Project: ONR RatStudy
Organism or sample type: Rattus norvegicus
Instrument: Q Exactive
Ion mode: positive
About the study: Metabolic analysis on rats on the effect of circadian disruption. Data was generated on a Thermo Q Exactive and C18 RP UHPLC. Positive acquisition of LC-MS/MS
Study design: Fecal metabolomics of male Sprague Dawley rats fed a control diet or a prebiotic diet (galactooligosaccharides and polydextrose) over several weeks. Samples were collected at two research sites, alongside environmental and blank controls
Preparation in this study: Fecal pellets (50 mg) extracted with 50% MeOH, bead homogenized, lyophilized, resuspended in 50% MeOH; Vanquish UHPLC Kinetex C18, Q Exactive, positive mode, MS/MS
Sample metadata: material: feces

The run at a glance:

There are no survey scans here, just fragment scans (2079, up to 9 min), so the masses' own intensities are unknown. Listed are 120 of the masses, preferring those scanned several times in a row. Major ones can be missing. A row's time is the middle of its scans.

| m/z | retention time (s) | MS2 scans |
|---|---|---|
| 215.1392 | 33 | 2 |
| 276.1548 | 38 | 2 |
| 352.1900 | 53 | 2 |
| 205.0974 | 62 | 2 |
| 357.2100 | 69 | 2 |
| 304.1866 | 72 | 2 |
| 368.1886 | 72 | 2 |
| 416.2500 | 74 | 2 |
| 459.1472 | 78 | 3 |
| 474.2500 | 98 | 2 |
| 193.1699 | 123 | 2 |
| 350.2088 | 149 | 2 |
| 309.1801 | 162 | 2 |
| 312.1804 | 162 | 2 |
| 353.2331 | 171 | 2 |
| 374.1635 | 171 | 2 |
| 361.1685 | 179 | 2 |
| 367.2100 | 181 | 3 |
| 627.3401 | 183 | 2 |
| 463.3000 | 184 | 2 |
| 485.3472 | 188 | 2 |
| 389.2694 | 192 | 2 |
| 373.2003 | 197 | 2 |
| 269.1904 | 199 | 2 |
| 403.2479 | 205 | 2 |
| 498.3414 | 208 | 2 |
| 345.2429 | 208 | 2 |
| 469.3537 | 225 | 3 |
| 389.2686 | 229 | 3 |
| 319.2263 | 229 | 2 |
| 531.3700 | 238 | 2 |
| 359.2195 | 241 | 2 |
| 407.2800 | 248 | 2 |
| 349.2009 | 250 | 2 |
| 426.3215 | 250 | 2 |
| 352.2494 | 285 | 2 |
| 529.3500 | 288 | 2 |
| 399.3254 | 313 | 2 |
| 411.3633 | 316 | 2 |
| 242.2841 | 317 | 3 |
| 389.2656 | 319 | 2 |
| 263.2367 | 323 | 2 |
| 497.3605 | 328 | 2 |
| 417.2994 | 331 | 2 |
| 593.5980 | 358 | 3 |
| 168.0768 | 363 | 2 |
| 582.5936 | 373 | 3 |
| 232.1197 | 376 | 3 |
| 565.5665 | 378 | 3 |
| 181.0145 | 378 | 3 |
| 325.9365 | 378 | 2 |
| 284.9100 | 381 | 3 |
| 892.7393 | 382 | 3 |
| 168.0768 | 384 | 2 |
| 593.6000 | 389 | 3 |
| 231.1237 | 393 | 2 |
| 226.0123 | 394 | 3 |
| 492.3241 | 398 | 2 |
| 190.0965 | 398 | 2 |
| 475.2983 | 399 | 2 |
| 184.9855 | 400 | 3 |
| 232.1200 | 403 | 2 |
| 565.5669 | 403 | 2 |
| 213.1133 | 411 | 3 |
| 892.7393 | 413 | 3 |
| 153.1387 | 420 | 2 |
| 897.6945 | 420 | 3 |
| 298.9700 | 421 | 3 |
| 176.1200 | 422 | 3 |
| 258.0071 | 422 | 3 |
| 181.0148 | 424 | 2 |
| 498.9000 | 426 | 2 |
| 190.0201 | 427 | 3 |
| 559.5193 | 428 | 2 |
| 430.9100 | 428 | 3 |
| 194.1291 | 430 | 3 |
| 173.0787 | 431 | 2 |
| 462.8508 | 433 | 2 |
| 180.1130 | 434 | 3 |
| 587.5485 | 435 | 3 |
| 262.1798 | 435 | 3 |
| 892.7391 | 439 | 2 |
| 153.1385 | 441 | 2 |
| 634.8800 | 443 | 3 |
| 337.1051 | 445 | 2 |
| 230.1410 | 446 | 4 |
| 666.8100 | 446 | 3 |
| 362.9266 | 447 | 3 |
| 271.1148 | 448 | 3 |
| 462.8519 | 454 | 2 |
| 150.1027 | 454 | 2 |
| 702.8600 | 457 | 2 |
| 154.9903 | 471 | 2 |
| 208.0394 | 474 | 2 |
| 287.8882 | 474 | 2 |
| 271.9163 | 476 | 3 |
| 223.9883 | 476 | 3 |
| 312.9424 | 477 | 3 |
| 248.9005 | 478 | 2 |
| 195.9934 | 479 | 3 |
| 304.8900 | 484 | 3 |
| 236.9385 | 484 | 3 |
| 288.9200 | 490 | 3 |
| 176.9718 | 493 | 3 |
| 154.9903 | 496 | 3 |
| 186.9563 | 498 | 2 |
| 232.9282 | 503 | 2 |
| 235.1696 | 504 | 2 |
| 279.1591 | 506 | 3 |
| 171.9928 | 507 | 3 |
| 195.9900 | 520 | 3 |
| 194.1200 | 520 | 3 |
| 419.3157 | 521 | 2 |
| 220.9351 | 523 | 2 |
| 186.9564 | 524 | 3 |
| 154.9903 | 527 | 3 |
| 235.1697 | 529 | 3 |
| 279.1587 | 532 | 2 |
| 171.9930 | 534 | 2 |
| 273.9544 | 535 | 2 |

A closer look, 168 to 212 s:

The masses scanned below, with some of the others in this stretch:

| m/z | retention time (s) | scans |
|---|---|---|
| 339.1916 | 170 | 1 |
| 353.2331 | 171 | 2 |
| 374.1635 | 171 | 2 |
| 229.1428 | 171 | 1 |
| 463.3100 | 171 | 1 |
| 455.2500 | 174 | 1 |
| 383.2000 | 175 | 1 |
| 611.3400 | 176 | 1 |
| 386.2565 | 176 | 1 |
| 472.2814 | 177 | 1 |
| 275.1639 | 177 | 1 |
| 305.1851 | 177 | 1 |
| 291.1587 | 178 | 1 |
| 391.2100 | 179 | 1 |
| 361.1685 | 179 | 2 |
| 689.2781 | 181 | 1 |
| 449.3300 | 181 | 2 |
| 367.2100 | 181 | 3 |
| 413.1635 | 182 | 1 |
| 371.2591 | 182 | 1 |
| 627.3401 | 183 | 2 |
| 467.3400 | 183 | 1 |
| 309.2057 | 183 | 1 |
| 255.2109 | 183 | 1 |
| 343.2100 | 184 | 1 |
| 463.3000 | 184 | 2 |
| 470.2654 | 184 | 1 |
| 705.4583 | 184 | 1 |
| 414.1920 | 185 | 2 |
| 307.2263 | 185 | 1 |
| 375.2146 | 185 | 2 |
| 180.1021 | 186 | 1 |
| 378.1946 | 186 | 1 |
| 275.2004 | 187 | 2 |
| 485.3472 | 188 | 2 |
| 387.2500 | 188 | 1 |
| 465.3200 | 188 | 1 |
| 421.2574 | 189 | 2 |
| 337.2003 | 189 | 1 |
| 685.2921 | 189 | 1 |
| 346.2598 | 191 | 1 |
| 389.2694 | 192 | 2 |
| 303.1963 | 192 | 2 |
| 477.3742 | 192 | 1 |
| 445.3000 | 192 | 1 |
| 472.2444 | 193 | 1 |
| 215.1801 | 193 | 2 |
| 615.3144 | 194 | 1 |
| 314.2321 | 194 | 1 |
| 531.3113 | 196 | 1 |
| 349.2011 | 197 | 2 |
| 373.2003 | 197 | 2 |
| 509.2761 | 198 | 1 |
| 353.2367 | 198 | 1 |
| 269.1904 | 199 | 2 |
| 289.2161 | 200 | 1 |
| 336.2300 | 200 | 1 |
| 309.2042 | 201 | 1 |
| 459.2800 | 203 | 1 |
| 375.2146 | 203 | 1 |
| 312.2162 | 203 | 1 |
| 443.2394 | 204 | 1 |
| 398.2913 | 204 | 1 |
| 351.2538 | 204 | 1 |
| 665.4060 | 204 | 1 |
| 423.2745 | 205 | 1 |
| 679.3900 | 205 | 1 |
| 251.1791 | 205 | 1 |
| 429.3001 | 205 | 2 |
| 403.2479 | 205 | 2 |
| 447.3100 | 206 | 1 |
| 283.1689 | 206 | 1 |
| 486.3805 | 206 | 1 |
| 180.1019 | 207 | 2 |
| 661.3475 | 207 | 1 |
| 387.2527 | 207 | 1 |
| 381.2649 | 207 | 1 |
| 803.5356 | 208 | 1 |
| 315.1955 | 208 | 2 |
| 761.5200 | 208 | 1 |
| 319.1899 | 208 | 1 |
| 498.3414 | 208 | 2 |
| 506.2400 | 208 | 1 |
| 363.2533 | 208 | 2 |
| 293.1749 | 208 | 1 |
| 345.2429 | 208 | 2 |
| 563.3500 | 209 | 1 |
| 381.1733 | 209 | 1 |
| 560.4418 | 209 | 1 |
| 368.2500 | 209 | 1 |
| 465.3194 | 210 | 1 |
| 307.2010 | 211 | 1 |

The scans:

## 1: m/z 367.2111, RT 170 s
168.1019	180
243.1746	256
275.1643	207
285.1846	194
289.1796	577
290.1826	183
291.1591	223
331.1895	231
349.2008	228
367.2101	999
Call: Mass differences fit H2O to 349.2008, 2 H2O to 331.1895. No formula scored well. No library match.

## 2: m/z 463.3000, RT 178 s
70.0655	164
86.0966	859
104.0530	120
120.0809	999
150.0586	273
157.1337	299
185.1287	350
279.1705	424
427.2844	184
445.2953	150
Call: Low-mass fragments fit 120.0809 C8H10N+, 86.0966 C5H12N+, 70.0655 C4H8N+. Possible markers: 120.0809 (phenylalanine immonium), 86.0966 (leucine or isoleucine immonium), 70.0655 (proline immonium). Tentative formulas, best first: C26H43N2O3S+ 0.10. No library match.

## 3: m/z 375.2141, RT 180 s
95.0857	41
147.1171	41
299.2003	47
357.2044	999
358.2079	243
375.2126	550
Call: Tentative composition C20H32NaO5+. This scan alone may not settle the call. Estimated probability 0.75.
Peak formulas, by exact mass: m/z 95.0857 C7H11+; m/z 147.1171 C11H15+; m/z 357.2044 C20H30NaO4+; m/z 375.2126 C20H32NaO5+ precursor

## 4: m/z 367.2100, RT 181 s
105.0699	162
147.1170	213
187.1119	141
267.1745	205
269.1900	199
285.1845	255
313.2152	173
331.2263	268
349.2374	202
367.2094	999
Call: Likely formula C20H30O6 ([M+H]+, ion C20H31O6+). This scan alone may not settle the call. Estimated probability 0.78.
Peak formulas, by exact mass: m/z 105.0699 C8H9+; m/z 147.1170 C11H15+; m/z 187.1119 C13H15O+; m/z 267.1745 C19H23O+; m/z 269.1900 C19H25O+; m/z 285.1845 C19H25O2+; m/z 367.2094 C20H31O6+ precursor

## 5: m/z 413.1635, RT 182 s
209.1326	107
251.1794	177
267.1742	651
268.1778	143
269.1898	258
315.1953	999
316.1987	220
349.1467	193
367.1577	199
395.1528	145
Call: Tentative composition C20H29O7S+. Estimated probability 0.76.
Peak formulas, by exact mass: m/z 209.1326 C16H17+; m/z 251.1794 C19H23+; m/z 267.1742 C19H23O+; m/z 269.1898 C19H25O+; m/z 315.1953 C20H27O3+; m/z 349.1467 C19H25O4S+; m/z 367.1577 C19H27O5S+; m/z 395.1528 C20H27O6S+

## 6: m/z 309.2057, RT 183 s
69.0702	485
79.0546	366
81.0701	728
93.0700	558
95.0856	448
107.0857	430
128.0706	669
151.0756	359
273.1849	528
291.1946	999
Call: Mass differences fit H2O to 291.1946, 2 H2O to 273.1849. Low-mass fragments fit 107.0857 C8H11+, 95.0856 C7H11+, 93.0700 C7H9+, 81.0701 C6H9+, 79.0546 C6H7+, 69.0702 C5H9+. No formula scored well. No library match.

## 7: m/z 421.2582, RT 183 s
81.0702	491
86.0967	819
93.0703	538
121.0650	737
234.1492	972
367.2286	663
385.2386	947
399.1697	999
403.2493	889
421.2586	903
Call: Mass differences fit H2O to 403.2493, 2 H2O to 385.2386, 3 H2O to 367.2286. Low-mass fragments fit 93.0703 C7H9+, 86.0967 C5H12N+, 81.0702 C6H9+. Possible markers: 86.0967 (leucine or isoleucine immonium). No formula scored well. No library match.

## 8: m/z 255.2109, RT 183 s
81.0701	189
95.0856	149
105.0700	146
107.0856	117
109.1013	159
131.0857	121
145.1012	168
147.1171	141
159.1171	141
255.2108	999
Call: Tentative composition C19H27+. Estimated probability 0.84.
Peak formulas, by exact mass: m/z 81.0701 C6H9+; m/z 95.0856 C7H11+; m/z 105.0700 C8H9+; m/z 107.0856 C8H11+; m/z 109.1013 C8H13+; m/z 131.0857 C10H11+; m/z 145.1012 C11H13+; m/z 147.1171 C11H15+; m/z 159.1171 C12H15+; m/z 255.2108 C19H27+ precursor

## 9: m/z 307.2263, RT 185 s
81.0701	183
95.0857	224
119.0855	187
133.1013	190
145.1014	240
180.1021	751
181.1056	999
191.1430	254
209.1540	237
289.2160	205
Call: Likely formula C19H30O3 ([M+H]+, ion C19H31O3+). Estimated probability 0.97.
Ranked candidates for C19H30O3 [M+H]+: 0.48 Oxandrolone, CC12COC(=O)CC1CCC1C2CCC2(C)C1CCC2(C)O; 0.12 CC12CCC(=O)OC1CCC1C2CCC2(C)C1CCC2(C)O; 0.11 CC12CC(O)C3C(CCC4CC(O)CCC43C)C1CCC2=O; 0.05 3beta,7alpha-dihydroxy-5alpha-androstan-17-one, CC12CCC3C(C(O)CC4CC(O)CCC43C)C1CCC2=O; 0.05 CC12CC(=O)C3C(CCC4CC(O)CCC43C)C1CC(O)C2; 0.19 other
Peak formulas, by exact mass: m/z 81.0701 C6H9+; m/z 95.0857 C7H11+; m/z 119.0855 C9H11+; m/z 133.1013 C10H13+; m/z 145.1014 C11H13+; m/z 191.1430 C13H19O+; m/z 209.1540 C13H21O2+; m/z 289.2160 C19H29O2+

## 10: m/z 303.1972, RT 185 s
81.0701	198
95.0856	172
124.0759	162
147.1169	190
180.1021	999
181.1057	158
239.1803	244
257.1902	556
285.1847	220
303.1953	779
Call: Tentative composition C19H27O3+. May be an in-source fragment. Estimated probability 0.84.
Peak formulas, by exact mass: m/z 81.0701 C6H9+; m/z 95.0856 C7H11+; m/z 147.1169 C11H15+; m/z 239.1803 C18H23+; m/z 257.1902 C18H25O+; m/z 285.1847 C19H25O2+; m/z 303.1953 C19H27O3+ precursor

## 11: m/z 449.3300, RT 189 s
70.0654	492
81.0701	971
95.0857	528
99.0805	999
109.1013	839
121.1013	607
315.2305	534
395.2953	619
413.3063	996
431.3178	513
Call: Mass differences fit H2O to 431.3178. Low-mass fragments fit 121.1013 C9H13+, 109.1013 C8H13+, 95.0857 C7H11+, 81.0701 C6H9+, 70.0654 C4H8N+. Possible markers: 70.0654 (proline immonium). No formula scored well. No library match.

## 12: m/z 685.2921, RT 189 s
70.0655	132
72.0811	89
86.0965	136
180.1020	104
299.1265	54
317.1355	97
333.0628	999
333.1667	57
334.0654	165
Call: Low-mass fragments fit 86.0965 C5H12N+, 72.0811 C4H10N+, 70.0655 C4H8N+. No formula scored well. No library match.

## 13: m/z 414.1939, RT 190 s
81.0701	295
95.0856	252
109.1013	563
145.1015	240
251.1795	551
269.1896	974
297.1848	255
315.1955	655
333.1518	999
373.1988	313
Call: Low-mass fragments fit 145.1015 C11H13+, 109.1013 C8H13+, 95.0856 C7H11+, 81.0701 C6H9+. No formula scored well. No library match.

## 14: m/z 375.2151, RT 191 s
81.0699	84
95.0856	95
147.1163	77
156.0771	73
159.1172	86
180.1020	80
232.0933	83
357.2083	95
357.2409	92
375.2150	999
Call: Low-mass fragments fit 159.1172 C12H15+, 147.1163 C11H15+, 95.0856 C7H11+, 81.0699 C6H9+. No formula scored well. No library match.

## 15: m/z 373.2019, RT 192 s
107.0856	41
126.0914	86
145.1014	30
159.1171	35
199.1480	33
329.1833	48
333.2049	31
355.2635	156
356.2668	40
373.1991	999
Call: Low-mass fragments fit 159.1171 C12H15+, 145.1014 C11H13+, 107.0856 C8H11+. No formula scored well. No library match.

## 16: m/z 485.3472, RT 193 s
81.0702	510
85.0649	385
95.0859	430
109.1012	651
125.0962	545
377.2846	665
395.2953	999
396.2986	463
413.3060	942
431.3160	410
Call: Mass differences fit 3 H2O to 431.3160. Low-mass fragments fit 109.1012 C8H13+, 95.0859 C7H11+, 81.0702 C6H9+. No formula scored well. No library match.

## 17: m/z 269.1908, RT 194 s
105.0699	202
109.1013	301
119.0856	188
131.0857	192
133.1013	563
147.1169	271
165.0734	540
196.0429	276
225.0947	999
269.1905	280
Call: The ion is C19H25O+. This scan alone may not settle the call. Estimated probability 0.94.
Peak formulas, by exact mass: m/z 105.0699 C8H9+; m/z 109.1013 C8H13+; m/z 119.0856 C9H11+; m/z 131.0857 C10H11+; m/z 133.1013 C10H13+; m/z 147.1169 C11H15+; m/z 269.1905 C19H25O+ precursor

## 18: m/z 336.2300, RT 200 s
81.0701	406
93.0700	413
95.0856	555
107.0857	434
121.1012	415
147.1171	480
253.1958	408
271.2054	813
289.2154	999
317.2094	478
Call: Low-mass fragments fit 147.1171 C11H15+, 121.1012 C9H13+, 107.0857 C8H11+, 95.0856 C7H11+, 93.0700 C7H9+, 81.0701 C6H9+. No formula scored well. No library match.

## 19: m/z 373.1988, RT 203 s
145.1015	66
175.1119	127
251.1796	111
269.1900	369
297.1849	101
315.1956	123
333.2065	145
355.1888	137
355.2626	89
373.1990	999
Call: Likely formula C20H30O5 ([M+Na]+, ion C20H30NaO5+). Estimated probability 0.95.
Peak formulas, by exact mass: m/z 145.1015 C11H13+; m/z 175.1119 C12H15O+; m/z 251.1796 C19H23+; m/z 269.1900 C19H25O+; m/z 297.1849 C20H25O2+; m/z 315.1956 C20H27O3+; m/z 333.2065 C20H29O4+; m/z 355.1888 C20H28NaO4+; m/z 373.1990 C20H30NaO5+ precursor

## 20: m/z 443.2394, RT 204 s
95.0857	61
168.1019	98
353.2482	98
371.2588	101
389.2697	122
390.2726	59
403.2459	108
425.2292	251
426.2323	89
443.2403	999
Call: Likely formula C24H36O6 ([M+Na]+, ion C24H36NaO6+). Estimated probability 0.96.
Peak formulas, by exact mass: m/z 95.0857 C7H11+; m/z 425.2292 C24H34NaO5+; m/z 443.2403 C24H36NaO6+ precursor

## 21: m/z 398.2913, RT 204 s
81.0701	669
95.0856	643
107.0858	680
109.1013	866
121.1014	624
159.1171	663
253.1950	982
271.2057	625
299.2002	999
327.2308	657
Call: Likely formula C22H36O5 ([M+NH4]+, ion C22H40NO5+). Estimated probability 0.94. Class: Steroids and steroid derivatives.
Ranked candidates for C22H36O5 [M+NH4]+: 0.11 Dinorhyocholic acid, CC(C(=O)O)C1CCC2C3C(O)C(O)C4CC(O)CCC4(C)C3CCC12C; 0.07 Dinoravicholic acid, CC(C(=O)O)C1C(O)CC2C3C(O)CC4CC(O)CCC4(C)C3CCC21C; 0.04 CC(C(=O)O)C1CCC2C3CCC4CC(O)(O)CCC4(C)C3CC(O)C12C; 0.78 other
Peak formulas, by exact mass: m/z 81.0701 C6H9+; m/z 95.0856 C7H11+; m/z 107.0858 C8H11+; m/z 109.1013 C8H13+; m/z 121.1014 C9H13+; m/z 159.1171 C12H15+; m/z 253.1950 C19H25+; m/z 271.2057 C19H27O+; m/z 299.2002 C20H27O2+; m/z 327.2308 C22H31O2+

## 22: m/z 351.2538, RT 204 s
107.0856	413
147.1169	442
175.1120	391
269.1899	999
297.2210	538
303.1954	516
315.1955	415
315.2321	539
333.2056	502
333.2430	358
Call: Tentative composition C21H35O4+. Estimated probability 0.57.
Ranked candidates for C21H34O4 [M+H]+: 0.13 3alpha,20alpha,21-Trihydroxy-5beta-pregnane-11-one, CC12CC(=O)C3C(CCC4CC(O)CCC43C)C1CCC2C(O)CO; 0.06 Pregnanetriolone, CC(O)C1(O)CCC2C3CCC4CC(O)CCC4(C)C3C(=O)CC21C; 0.81 other
Peak formulas, by exact mass: m/z 107.0856 C8H11+; m/z 147.1169 C11H15+; m/z 175.1120 C12H15O+; m/z 269.1899 C19H25O+; m/z 297.2210 C21H29O+; m/z 303.1954 C19H27O3+; m/z 315.2321 C21H31O2+; m/z 333.2430 C21H33O3+

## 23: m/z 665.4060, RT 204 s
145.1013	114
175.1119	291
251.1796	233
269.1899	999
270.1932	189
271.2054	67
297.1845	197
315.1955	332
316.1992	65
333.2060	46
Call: The ion is C40H57O8+. Estimated probability 0.94.
Peak formulas, by exact mass: m/z 145.1013 C11H13+; m/z 175.1119 C12H15O+; m/z 251.1796 C19H23+; m/z 269.1899 C19H25O+; m/z 271.2054 C19H27O+; m/z 297.1845 C20H25O2+; m/z 315.1955 C20H27O3+; m/z 333.2060 C20H29O4+

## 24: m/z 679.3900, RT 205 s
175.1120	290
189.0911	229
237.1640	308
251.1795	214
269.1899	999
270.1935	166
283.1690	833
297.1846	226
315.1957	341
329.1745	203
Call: No formula scored well. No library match.

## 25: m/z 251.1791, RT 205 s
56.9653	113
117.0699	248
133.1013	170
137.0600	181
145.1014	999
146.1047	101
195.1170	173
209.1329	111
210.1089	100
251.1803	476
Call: The ion is C19H23+. This scan alone may not settle the call. Estimated probability 0.95.
Peak formulas, by exact mass: m/z 117.0699 C9H9+; m/z 133.1013 C10H13+; m/z 145.1014 C11H13+; m/z 195.1170 C15H15+; m/z 209.1329 C16H17+; m/z 251.1803 C19H23+ precursor

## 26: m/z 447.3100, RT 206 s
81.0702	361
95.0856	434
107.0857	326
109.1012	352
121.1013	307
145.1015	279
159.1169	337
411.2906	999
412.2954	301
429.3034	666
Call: Mass differences fit 2 H2O to 411.2906. Low-mass fragments fit 159.1169 C12H15+, 145.1015 C11H13+, 121.1013 C9H13+, 109.1012 C8H13+, 107.0857 C8H11+, 95.0856 C7H11+, 81.0702 C6H9+. No formula scored well. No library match.

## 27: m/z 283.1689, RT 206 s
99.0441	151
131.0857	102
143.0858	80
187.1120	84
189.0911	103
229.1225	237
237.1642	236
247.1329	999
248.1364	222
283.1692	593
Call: The ion is C19H23O2+. This scan alone may not settle the call.

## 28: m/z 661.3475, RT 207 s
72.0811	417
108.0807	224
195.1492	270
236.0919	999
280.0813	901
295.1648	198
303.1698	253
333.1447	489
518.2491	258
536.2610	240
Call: Tentative composition C33H49N4O10+. This scan alone may not settle the call. Estimated probability 0.66.
Peak formulas, by exact mass: m/z 72.0811 C4H10N+; m/z 108.0807 C7H10N+; m/z 195.1492 C11H19N2O+; m/z 236.0919 C12H14NO4+; m/z 280.0813 C13H14NO6+; m/z 295.1648 C15H23N2O4+; m/z 303.1698 C17H23N2O3+; m/z 333.1447 C17H21N2O5+; m/z 518.2491 C26H36N3O8+; m/z 536.2610 C26H38N3O9+

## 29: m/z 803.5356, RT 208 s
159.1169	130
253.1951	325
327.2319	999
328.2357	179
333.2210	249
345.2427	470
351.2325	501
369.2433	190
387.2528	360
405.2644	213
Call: Low-mass fragments fit 159.1169 C12H15+. No formula scored well. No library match.

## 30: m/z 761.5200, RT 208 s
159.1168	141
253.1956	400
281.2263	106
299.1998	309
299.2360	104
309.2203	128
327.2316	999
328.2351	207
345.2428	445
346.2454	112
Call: Elutes with scan 21, and together they fit one molecule, C22H36O5, as [M+NH4]+ there and [2M+H]+ here. That would make the ion C44H73O10+.
Peak formulas, by exact mass: m/z 159.1168 C12H15+; m/z 253.1956 C19H25+; m/z 281.2263 C21H29+; m/z 299.1998 C20H27O2+; m/z 299.2360 C21H31O+; m/z 309.2203 C22H29O+; m/z 327.2316 C22H31O2+; m/z 345.2428 C22H33O3+

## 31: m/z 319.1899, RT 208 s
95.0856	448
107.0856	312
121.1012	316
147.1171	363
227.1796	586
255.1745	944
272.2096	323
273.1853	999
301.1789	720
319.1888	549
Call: Likely formula C19H26O4 ([M+H]+, ion C19H27O4+). Estimated probability 0.93.
Peak formulas, by exact mass: m/z 95.0856 C7H11+; m/z 107.0856 C8H11+; m/z 121.1012 C9H13+; m/z 147.1171 C11H15+; m/z 227.1796 C17H23+; m/z 255.1745 C18H23O+; m/z 273.1853 C18H25O2+; m/z 301.1789 C19H25O3+; m/z 319.1888 C19H27O4+ precursor

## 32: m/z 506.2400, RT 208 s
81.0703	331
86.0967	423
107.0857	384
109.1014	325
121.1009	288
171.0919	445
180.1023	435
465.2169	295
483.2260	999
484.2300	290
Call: Low-mass fragments fit 171.0919 C11H11N2+, 121.1009 C9H13+, 109.1014 C8H13+, 107.0857 C8H11+, 86.0967 C5H12N+, 81.0703 C6H9+. Possible markers: 86.0967 (leucine or isoleucine immonium). No formula scored well. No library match.

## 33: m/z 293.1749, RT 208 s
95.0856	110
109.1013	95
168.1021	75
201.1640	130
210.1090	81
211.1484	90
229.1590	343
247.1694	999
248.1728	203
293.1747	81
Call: Level 3: related to the [M+H]+ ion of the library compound, CC(C(=O)O)=C1CCC2(C)CCC(O)C(C)C2C1=O, with +C2H2 (+26.0157 Da). (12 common, 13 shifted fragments) Likely C17H24O4, observed as [M+H]+. Treat the relationship as a lead only.
Peak formulas, by exact mass: m/z 95.0856 C7H11+; m/z 109.1013 C8H13+; m/z 201.1640 C15H21+; m/z 211.1484 C16H19+; m/z 229.1590 C16H21O+; m/z 247.1694 C16H23O2+; m/z 293.1747 C17H25O4+ precursor

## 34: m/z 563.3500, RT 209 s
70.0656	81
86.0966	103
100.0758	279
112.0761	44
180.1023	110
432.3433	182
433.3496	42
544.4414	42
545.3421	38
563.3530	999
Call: Mass differences fit H2O to 545.3421. Low-mass fragments fit 112.0761 C6H10NO+, 86.0966 C5H12N+, 70.0656 C4H8N+. Possible markers: 86.0966 (leucine or isoleucine immonium), 70.0656 (proline immonium). Tentative formulas, best first: C31H51N2O5S+ 0.20. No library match.

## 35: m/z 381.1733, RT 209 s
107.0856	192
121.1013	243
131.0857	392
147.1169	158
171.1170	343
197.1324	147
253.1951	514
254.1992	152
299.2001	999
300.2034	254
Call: Low-mass fragments fit 171.1170 C13H15+, 147.1169 C11H15+, 131.0857 C10H11+, 121.1013 C9H13+, 107.0856 C8H11+. No formula scored well. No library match.

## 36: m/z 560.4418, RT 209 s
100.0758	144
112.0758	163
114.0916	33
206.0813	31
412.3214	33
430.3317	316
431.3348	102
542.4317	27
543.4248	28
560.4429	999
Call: Likely formula C33H57N3O4 ([M+H]+, ion C33H58N3O4+). Estimated probability 0.73.
Ranked candidates for C33H57N3O4 [M+H]+: 0.17 CC(=O)NCCCCNCCCNC(=O)CC=C(C)C1CCC2C3C(O)CC4CC(O)CCC4(C)C3CCC12C (in silico); 0.83 other
Peak formulas, by exact mass: m/z 100.0758 C5H10NO+; m/z 112.0758 C6H10NO+; m/z 114.0916 C6H12NO+; m/z 206.0813 C11H12NO3+; m/z 412.3214 C27H42NO2+; m/z 430.3317 C27H44NO3+; m/z 542.4317 C33H56N3O3+; m/z 560.4429 C33H58N3O4+ precursor

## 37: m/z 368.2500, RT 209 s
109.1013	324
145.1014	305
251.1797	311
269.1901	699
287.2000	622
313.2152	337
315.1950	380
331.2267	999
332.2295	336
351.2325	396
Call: Tentative composition C21H35O5+. What was isolated is the M+1 isotope of that ion. Estimated probability 0.81.

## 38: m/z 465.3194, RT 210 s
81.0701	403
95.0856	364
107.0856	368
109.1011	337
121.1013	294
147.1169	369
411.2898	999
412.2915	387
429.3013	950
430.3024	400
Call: Tentative composition C27H45O6+. Estimated probability 0.88.
Peak formulas, by exact mass: m/z 81.0701 C6H9+; m/z 95.0856 C7H11+; m/z 107.0856 C8H11+; m/z 109.1011 C8H13+; m/z 121.1013 C9H13+; m/z 147.1169 C11H15+; m/z 411.2898 C27H39O3+; m/z 429.3013 C27H41O4+

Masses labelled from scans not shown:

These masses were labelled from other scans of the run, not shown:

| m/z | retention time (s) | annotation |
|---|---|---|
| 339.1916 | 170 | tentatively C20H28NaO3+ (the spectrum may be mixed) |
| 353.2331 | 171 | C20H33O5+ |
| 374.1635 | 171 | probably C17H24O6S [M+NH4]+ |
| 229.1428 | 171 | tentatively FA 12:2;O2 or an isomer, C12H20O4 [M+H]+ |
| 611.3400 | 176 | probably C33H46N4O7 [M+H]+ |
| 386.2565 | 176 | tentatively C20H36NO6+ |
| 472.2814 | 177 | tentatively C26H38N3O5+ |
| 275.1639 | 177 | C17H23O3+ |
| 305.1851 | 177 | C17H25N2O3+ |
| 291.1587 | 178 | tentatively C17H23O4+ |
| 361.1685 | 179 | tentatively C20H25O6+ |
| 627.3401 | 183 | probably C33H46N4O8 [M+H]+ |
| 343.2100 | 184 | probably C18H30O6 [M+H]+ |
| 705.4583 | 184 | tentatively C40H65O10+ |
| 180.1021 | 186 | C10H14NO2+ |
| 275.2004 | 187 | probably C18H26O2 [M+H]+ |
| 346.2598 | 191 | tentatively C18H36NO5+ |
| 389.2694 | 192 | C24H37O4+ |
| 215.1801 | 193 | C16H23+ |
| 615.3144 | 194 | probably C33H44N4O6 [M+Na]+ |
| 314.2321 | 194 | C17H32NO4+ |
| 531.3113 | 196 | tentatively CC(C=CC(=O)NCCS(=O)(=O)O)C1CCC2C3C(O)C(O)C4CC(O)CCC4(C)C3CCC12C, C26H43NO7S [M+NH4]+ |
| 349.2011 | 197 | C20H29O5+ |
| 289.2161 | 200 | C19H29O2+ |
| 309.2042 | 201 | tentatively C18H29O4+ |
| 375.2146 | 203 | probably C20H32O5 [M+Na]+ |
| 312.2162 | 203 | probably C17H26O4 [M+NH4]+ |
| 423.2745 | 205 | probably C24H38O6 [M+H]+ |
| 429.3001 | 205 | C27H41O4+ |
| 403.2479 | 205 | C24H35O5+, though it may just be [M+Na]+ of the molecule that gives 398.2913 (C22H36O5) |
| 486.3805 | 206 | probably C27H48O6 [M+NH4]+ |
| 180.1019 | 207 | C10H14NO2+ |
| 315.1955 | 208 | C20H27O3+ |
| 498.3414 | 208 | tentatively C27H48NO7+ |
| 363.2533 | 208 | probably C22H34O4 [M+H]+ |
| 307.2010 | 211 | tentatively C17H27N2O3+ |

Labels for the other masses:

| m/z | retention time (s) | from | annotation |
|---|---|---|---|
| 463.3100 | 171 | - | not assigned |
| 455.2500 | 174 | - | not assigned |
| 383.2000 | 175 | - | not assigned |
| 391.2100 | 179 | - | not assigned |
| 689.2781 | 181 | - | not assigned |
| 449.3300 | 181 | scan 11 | not assigned |
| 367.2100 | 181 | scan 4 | probably C20H30O6 [M+H]+ |
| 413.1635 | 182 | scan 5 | tentatively C20H29O7S+ |
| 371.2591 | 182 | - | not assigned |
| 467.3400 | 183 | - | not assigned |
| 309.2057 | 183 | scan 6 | not assigned |
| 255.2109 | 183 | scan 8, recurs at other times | tentatively C19H27+ (perhaps background, or a peak's tail) |
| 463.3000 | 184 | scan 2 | not assigned |
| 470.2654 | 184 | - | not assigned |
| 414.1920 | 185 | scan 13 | not assigned |
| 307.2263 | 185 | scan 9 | probably C19H30O3 [M+H]+ |
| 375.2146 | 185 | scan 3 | tentatively C20H32NaO5+ |
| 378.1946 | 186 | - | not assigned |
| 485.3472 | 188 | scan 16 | not assigned |
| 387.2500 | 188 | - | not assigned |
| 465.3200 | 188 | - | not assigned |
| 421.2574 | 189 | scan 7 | not assigned |
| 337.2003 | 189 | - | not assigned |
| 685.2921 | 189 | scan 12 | not assigned |
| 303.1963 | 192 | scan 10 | tentatively C19H27O3+ |
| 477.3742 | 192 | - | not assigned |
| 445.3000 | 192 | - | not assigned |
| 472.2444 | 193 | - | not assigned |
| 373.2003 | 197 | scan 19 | probably C20H30O5 [M+Na]+ |
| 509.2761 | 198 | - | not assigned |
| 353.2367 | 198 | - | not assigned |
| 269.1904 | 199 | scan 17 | probably C19H25O+ |
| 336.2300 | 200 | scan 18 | not assigned |
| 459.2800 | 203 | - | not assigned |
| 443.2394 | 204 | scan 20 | probably C24H36O6 [M+Na]+ |
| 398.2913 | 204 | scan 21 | probably C22H36O5 [M+NH4]+ |
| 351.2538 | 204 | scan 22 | tentatively C21H35O4+ |
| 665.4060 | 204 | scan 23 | C40H57O8+ |
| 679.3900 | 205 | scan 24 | not assigned |
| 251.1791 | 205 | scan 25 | probably C19H23+ |
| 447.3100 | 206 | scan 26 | not assigned |
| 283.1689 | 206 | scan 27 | probably C19H23O2+ |
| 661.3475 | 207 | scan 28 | tentatively C33H49N4O10+ |
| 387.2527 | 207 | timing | probably [M+H-2H2O]+ of the molecule that gives 423.2745 (C24H38O6) |
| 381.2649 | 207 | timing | probably [M+H]+ of the molecule that gives 398.2913 (C22H36O5) |
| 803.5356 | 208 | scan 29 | not assigned |
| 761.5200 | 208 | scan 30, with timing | probably [2M+H]+ of the molecule that gives 398.2913 (C22H36O5) |
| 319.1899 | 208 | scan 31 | probably C19H26O4 [M+H]+ |
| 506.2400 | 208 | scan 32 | not assigned |
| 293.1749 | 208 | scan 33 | probably C17H24O4 [M+H]+ |
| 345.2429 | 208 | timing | probably [M+H-2H2O]+ of the molecule that gives 398.2913 (C22H36O5) |
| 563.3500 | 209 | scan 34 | not assigned |
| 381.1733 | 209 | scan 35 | not assigned |
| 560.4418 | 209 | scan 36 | probably C33H57N3O4 [M+H]+ |
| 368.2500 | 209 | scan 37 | perhaps an isotope peak of C21H35O5+ |
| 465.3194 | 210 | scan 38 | tentatively C27H45O6+ |

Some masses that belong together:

- At 204 s, 4 masses probably come from one molecule, C22H36O5: 398.2913 [M+NH4]+, 381.2649 [M+H]+, 345.2429 [M+H-2H2O]+ and 761.5200 [2M+H]+.
- At 205 s, 2 masses probably come from one molecule, C24H38O6: 423.2745 [M+H]+ and 387.2527 [M+H-2H2O]+.